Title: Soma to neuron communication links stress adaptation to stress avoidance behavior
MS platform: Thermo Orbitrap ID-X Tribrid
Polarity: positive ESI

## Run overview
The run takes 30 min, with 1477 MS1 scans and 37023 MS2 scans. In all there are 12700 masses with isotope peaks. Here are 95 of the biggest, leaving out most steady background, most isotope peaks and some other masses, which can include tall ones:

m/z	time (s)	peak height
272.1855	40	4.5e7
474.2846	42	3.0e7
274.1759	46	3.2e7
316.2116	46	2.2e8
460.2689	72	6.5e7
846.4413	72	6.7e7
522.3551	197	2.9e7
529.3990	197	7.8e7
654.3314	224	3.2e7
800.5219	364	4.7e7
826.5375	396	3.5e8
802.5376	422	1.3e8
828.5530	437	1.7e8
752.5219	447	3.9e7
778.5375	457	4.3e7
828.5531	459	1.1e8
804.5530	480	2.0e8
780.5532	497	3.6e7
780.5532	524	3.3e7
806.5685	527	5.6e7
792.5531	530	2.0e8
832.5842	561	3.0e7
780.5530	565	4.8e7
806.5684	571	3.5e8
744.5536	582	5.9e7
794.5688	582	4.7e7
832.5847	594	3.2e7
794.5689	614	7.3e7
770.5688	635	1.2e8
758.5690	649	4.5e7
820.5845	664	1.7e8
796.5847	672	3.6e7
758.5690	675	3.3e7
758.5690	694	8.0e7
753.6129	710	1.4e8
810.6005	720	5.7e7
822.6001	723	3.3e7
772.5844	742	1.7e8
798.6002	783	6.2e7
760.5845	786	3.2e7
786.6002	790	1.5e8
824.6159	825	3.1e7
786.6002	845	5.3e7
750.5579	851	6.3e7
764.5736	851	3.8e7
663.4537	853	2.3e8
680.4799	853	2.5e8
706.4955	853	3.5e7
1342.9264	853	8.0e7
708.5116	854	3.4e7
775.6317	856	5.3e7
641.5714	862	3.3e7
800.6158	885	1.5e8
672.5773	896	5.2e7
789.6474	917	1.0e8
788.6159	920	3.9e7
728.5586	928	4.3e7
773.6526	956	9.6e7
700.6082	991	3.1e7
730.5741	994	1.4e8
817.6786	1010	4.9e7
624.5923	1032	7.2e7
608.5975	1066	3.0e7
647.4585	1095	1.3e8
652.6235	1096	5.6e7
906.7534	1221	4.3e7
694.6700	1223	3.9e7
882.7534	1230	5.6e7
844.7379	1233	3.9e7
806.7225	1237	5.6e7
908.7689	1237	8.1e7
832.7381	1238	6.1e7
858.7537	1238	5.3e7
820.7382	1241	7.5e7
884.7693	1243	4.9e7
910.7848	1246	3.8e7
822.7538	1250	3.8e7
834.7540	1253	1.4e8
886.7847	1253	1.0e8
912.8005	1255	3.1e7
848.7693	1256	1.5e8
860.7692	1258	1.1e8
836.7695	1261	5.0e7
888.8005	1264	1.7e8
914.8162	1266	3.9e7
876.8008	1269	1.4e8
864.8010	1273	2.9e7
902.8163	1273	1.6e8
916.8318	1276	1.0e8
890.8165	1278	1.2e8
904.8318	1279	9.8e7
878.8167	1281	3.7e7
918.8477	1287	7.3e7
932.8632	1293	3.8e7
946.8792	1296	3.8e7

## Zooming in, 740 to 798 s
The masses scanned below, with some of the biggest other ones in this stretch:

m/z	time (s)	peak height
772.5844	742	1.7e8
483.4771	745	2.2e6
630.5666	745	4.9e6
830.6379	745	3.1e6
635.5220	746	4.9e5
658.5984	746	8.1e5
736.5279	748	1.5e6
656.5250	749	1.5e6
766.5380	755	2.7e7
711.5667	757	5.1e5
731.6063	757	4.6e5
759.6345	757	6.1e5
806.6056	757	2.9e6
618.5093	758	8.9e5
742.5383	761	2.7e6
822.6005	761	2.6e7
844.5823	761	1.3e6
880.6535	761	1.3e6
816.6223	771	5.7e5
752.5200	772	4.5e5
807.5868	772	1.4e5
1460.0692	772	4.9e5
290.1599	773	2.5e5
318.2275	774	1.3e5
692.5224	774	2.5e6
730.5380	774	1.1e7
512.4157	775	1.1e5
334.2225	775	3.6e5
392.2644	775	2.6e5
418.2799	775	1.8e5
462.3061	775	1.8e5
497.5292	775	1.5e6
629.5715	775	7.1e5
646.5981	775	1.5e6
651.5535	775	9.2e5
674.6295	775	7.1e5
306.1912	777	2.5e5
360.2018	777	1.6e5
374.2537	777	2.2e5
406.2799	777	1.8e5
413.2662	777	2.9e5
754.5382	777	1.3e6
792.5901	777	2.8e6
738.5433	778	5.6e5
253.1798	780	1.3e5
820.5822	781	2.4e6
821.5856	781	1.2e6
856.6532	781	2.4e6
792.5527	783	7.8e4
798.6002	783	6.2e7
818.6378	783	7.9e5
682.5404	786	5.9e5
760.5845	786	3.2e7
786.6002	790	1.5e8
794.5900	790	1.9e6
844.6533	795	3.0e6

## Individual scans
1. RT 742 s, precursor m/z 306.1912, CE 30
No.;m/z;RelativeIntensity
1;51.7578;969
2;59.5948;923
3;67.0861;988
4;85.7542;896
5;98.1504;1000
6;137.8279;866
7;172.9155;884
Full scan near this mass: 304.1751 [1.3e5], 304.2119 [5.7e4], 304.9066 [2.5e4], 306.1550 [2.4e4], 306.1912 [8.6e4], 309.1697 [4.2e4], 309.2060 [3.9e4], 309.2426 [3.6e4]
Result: Ion formula probably C14H28NO6+. Another ion of the same compound would help confirm this. Much of the strong signal is not assigned to this ion.

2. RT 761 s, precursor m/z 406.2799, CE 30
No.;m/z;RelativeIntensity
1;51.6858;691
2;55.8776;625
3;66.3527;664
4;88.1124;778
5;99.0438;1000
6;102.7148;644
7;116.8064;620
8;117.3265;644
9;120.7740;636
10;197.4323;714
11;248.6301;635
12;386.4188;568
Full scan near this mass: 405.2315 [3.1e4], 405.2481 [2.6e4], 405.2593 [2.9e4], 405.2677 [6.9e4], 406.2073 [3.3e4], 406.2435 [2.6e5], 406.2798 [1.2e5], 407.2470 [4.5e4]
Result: Ion formula probably C20H40NO7+. This scan alone may not settle the call. Much of the strong signal is not assigned to this ion. The spectrum may be mixed.

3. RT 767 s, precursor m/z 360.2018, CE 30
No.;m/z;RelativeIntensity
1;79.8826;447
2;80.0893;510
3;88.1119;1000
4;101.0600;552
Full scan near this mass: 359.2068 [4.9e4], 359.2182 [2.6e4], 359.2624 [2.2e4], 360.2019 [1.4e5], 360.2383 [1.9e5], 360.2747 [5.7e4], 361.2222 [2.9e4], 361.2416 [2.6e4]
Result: Ion formula probably C17H30NO7+. Another ion of the same compound would help confirm this. The spectrum may be mixed.
Assigned peaks:
  88.1119: C5H14N+
  101.0600: C5H9O2+

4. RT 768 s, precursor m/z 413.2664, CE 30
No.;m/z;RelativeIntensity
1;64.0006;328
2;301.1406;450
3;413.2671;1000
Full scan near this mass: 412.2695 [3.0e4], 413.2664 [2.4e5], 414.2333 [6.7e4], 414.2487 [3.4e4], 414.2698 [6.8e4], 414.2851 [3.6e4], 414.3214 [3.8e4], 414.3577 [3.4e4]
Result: [M+Na]+ of C24H38O4; a weak lead is Dioctyl Phthalate, CCCCCCCCOC(=O)c1ccccc1C(=O)OCCCCCCCC or something close to it. This scan alone may not settle the call.
Assigned peaks:
  301.1406: C16H22NaO4+ loss of C8H16
  413.2671: C24H38NaO4+ precursor

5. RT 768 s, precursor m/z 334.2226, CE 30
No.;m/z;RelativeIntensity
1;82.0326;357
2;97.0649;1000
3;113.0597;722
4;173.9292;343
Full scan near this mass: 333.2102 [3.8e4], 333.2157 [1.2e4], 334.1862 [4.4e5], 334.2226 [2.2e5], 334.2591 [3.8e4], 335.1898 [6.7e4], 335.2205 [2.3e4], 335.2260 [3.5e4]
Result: Ion formula C16H32NO6+; adduct and structure open. This scan alone may not settle the call. The spectrum may be mixed.
Assigned peaks:
  97.0649: C6H9O+
  113.0597: C6H9O2+

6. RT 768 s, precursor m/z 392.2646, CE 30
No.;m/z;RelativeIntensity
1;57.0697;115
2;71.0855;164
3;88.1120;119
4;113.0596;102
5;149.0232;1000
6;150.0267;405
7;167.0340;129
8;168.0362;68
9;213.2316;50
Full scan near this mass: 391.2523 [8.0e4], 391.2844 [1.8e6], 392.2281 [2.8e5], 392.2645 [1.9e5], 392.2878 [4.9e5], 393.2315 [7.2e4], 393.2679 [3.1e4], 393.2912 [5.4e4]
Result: Ion formula probably C19H38NO7+. Another ion of the same compound would help confirm this. The spectrum may be mixed.
Assigned peaks:
  57.0697: C4H9+
  71.0855: C5H11+
  88.1120: C5H14N+
  113.0596: C6H9O2+
  149.0232: C8H5O3+
  167.0340: C8H7O4+

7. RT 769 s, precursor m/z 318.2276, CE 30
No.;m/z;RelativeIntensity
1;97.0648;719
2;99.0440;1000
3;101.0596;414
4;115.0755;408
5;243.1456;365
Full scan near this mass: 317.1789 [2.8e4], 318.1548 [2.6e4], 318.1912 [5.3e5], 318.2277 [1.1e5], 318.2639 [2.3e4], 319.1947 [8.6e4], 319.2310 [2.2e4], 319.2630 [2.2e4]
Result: Ion formula probably C16H32NO5+. This scan alone may not settle the call. The spectrum may be mixed.
Assigned peaks:
  97.0648: C6H9O+
  99.0440: C5H7O2+
  101.0596: C5H9O2+
  115.0755: C6H11O2+

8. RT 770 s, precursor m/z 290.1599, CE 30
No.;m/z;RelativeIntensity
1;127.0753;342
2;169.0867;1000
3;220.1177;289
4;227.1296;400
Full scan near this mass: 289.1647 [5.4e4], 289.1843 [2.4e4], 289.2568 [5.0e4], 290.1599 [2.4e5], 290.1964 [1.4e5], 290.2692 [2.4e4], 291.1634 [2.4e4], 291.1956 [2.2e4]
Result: Ion formula C13H24NO6+; adduct and structure open. This scan alone may not settle the call.

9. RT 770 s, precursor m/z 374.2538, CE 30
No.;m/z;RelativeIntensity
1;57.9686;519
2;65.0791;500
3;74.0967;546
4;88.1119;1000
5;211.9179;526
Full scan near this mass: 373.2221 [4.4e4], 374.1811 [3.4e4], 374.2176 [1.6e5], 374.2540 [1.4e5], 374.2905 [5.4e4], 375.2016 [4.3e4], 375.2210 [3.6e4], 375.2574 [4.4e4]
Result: Ion formula probably C19H36NO6+. This scan alone may not settle the call. The spectrum may be mixed.
Assigned peaks:
  74.0967: C4H12N+
  88.1119: C5H14N+

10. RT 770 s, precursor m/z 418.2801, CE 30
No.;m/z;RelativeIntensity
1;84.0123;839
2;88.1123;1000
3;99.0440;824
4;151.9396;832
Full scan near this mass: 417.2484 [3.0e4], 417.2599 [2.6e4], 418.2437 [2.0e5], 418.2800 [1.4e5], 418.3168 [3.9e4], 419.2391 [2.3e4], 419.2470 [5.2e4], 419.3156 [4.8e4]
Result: Ion formula probably C21H40NO7+. Another ion of the same compound would help confirm this. The spectrum may be mixed.
Assigned peaks:
  88.1123: C5H14N+
  99.0440: C5H7O2+

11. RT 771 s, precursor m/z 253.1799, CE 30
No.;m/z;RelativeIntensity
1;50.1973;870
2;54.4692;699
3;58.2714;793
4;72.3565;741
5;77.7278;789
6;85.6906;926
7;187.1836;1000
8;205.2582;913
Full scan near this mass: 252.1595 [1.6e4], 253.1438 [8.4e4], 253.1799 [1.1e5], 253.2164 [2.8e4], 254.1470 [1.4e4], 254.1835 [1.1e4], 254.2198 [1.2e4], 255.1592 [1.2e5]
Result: Ion formula C15H25O3+; adduct and structure open. This scan alone may not settle the call. Much of the strong signal is not assigned to this ion. The spectrum may be mixed.

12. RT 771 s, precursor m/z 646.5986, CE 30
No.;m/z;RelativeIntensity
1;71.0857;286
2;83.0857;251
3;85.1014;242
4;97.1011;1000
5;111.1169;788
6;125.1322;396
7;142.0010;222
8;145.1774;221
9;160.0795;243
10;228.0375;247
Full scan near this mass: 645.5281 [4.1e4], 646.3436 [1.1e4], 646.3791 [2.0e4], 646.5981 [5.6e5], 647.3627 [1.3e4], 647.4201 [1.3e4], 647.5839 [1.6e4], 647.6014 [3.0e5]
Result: Ion formula probably C38H80NO6+. Another ion of the same compound would help confirm this.
Assigned peaks:
  71.0857: C5H11+
  83.0857: C6H11+
  85.1014: C6H13+
  97.1011: C7H13+
  111.1169: C8H15+
  125.1322: C9H17+

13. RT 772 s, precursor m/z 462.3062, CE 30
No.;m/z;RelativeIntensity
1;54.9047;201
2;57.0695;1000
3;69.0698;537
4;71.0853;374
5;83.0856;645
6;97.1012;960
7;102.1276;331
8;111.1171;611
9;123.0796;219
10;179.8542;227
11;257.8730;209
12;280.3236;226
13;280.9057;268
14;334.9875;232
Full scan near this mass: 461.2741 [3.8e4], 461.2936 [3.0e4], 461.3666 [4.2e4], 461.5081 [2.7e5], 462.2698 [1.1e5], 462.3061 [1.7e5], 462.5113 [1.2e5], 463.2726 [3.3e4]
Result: Formula candidates: C23H44NO8+, score 0.81. Under C23H44NO8+: assigned product ions: 123.0796 C8H11O+, 111.1171 C8H15+, 97.1012 C7H13+, 83.0856 C6H11+, 71.0853 C5H11+, 69.0698 C5H9+, 57.0695 C4H9+. The spectrum may be mixed.

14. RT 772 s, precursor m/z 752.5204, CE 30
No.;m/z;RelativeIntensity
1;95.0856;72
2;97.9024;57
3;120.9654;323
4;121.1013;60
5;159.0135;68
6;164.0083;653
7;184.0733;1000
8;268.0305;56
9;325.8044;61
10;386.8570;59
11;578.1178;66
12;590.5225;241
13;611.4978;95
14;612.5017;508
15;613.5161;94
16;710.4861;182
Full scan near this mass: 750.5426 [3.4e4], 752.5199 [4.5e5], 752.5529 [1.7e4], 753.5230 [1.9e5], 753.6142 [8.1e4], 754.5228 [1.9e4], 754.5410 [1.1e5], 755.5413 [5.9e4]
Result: Ion formula probably C40H76NNaO8P+. Class: Glycerophospholipids.
Assigned peaks:
  95.0856: C7H11+
  121.1013: C9H13+
  164.0083: C2H8NNaO4P+
  613.5161: C38H70NaO4+ loss of C2H6NO4P

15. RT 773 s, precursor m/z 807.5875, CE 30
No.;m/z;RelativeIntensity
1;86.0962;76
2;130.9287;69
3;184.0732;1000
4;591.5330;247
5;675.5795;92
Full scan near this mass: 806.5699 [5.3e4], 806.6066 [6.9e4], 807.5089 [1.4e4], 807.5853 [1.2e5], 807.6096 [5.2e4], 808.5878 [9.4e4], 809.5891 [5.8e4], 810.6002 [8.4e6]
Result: Tentatively the lipid PC 34:2;O2 (C42H80NO10P, [M+NH4]+). This scan alone may not settle the call.
Assigned peaks:
  86.0962: C5H12N+
  184.0732: C5H15NO4P+
  591.5330: C38H71O4+
  675.5795: C38H80N2O5P+ loss of C4H4O5

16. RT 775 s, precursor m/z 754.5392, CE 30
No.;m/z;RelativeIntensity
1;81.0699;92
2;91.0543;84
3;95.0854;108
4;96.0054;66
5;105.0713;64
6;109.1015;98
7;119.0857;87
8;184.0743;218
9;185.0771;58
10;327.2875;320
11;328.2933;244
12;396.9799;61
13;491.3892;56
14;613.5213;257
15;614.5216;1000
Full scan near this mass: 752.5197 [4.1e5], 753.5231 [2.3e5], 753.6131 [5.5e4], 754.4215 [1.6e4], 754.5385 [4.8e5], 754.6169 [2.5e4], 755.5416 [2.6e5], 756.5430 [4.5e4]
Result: Ion formula C42H77NO8P+; adduct and structure open. This scan alone may not settle the call.

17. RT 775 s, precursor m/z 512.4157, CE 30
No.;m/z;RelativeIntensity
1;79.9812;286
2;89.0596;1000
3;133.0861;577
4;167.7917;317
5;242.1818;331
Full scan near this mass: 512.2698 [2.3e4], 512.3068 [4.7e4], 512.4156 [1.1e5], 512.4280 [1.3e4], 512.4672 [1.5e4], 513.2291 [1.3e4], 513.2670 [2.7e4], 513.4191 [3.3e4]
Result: C26H58NO8+; most likely C26H54O8 as [M+NH4]+. No structure assigned. The spectrum may be mixed.
Chance of each structure for C26H54O8 [M+NH4]+:
  Dodecylheptaglycol, CCCCCCCCCCCCOCCOCCOCCOCCOCCOCCOCCO 26%
  CCCCCCOCCOCCOCCOCCOCCOCCOCCOCCCCCC 9%
  CCCCCCCOCCOCCOCCOCCOCCOCCOCCOCCCCC 8%
  something else 57%
Assigned peaks:
  89.0596: C4H9O2+
  133.0861: C6H13O3+

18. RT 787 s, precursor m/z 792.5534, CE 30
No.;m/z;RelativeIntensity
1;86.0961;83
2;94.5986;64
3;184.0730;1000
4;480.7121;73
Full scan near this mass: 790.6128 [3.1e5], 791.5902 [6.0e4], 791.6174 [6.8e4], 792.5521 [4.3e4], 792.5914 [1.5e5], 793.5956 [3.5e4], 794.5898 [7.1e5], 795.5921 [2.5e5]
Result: C45H79NO8P+; most likely C45H78NO8P as [M+H]+. No structure assigned. Class: Glycerophospholipids. The spectrum may be mixed.
Assigned peaks:
  86.0961: C5H12N+
  184.0730: C5H15NO4P+

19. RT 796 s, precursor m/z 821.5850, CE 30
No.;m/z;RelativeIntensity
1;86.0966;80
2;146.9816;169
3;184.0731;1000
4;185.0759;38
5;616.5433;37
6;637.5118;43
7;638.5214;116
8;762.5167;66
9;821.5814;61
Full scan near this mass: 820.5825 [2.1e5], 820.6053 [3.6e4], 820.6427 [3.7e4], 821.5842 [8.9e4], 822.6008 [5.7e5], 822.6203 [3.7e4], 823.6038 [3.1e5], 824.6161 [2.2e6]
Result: Ion formula probably C47H83NO8P+.

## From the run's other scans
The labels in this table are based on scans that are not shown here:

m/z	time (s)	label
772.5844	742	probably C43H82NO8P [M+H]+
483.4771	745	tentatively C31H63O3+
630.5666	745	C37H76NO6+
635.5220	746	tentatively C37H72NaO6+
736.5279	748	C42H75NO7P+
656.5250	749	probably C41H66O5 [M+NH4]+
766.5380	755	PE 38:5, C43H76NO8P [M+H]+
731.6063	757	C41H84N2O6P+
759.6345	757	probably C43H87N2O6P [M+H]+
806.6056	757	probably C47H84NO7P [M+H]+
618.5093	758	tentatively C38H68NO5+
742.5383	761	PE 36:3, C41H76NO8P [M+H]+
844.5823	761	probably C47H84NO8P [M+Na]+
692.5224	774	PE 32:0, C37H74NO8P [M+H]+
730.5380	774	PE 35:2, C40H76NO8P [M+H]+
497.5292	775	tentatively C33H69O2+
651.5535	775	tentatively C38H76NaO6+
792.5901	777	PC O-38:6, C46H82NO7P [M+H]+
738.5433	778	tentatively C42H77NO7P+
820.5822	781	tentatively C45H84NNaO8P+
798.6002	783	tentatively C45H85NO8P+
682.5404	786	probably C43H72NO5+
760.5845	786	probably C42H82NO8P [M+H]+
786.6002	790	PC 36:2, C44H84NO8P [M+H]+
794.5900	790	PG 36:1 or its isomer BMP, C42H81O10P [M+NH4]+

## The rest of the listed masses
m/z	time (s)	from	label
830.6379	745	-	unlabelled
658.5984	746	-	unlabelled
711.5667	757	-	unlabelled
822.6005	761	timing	probably [M+H]+ of the molecule that gives 844.5823 (C47H84NO8P)
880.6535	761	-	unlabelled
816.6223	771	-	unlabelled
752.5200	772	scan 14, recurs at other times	tentatively C40H76NNaO8P+ (perhaps background, or a peak's tail)
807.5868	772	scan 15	tentatively PC 34:2;O2, C42H80NO10P [M+NH4]+
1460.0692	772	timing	probably [2M+H]+ of the molecule that gives 730.5380 (PE 35:2)
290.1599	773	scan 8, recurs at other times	probably C13H24NO6+ (perhaps background, or a peak's tail)
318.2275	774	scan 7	tentatively C16H32NO5+ (the spectrum may be mixed)
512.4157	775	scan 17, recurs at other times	probably C26H54O8 [M+NH4]+ (the spectrum may be mixed) (perhaps background, or a peak's tail)
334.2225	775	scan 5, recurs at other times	probably C16H32NO6+ (the spectrum may be mixed) (perhaps background, or a peak's tail)
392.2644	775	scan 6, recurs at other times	tentatively C19H38NO7+ (the spectrum may be mixed) (perhaps background, or a peak's tail)
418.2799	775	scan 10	tentatively C21H40NO7+ (the spectrum may be mixed)
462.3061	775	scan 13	unlabelled
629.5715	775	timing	probably [M+H]+ of the molecule that gives 651.5535 (tentatively C38H76O6)
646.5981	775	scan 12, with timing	probably [M+NH4]+ of the molecule that gives 651.5535 (tentatively C38H76O6)
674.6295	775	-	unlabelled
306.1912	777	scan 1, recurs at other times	tentatively C14H28NO6+ (the spectrum may be mixed) (perhaps background, or a peak's tail)
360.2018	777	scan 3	tentatively C17H30NO7+ (the spectrum may be mixed)
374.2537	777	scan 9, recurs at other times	tentatively C19H36NO6+ (the spectrum may be mixed) (perhaps background, or a peak's tail)
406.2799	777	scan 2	tentatively C20H40NO7+ (the spectrum may be mixed)
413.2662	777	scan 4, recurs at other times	tentatively Dioctyl Phthalate or an isomer, C24H38O4 [M+Na]+, usually a lab contaminant (perhaps background, or a peak's tail)
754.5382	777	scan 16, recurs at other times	probably C42H77NO8P+ (perhaps background, or a peak's tail)
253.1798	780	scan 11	probably C15H25O3+ (the spectrum may be mixed)
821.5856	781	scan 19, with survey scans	probably an isotope peak of 820.5822
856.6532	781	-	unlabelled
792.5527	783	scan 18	probably C45H78NO8P [M+H]+ (the spectrum may be mixed)
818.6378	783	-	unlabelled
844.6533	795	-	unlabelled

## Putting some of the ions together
- At 761 s, 2 masses probably come from one molecule, C47H84NO8P: 844.5823 [M+Na]+ and 822.6005 [M+H]+.
- At 774 s, 2 masses probably come from one molecule, PE 35:2 (C40H76NO8P): 730.5380 [M+H]+ and 1460.0692 [2M+H]+.
- At 775 s, 3 masses probably come from one molecule, C38H76O6: 651.5535 [M+Na]+, 629.5715 [M+H]+ and 646.5981 [M+NH4]+.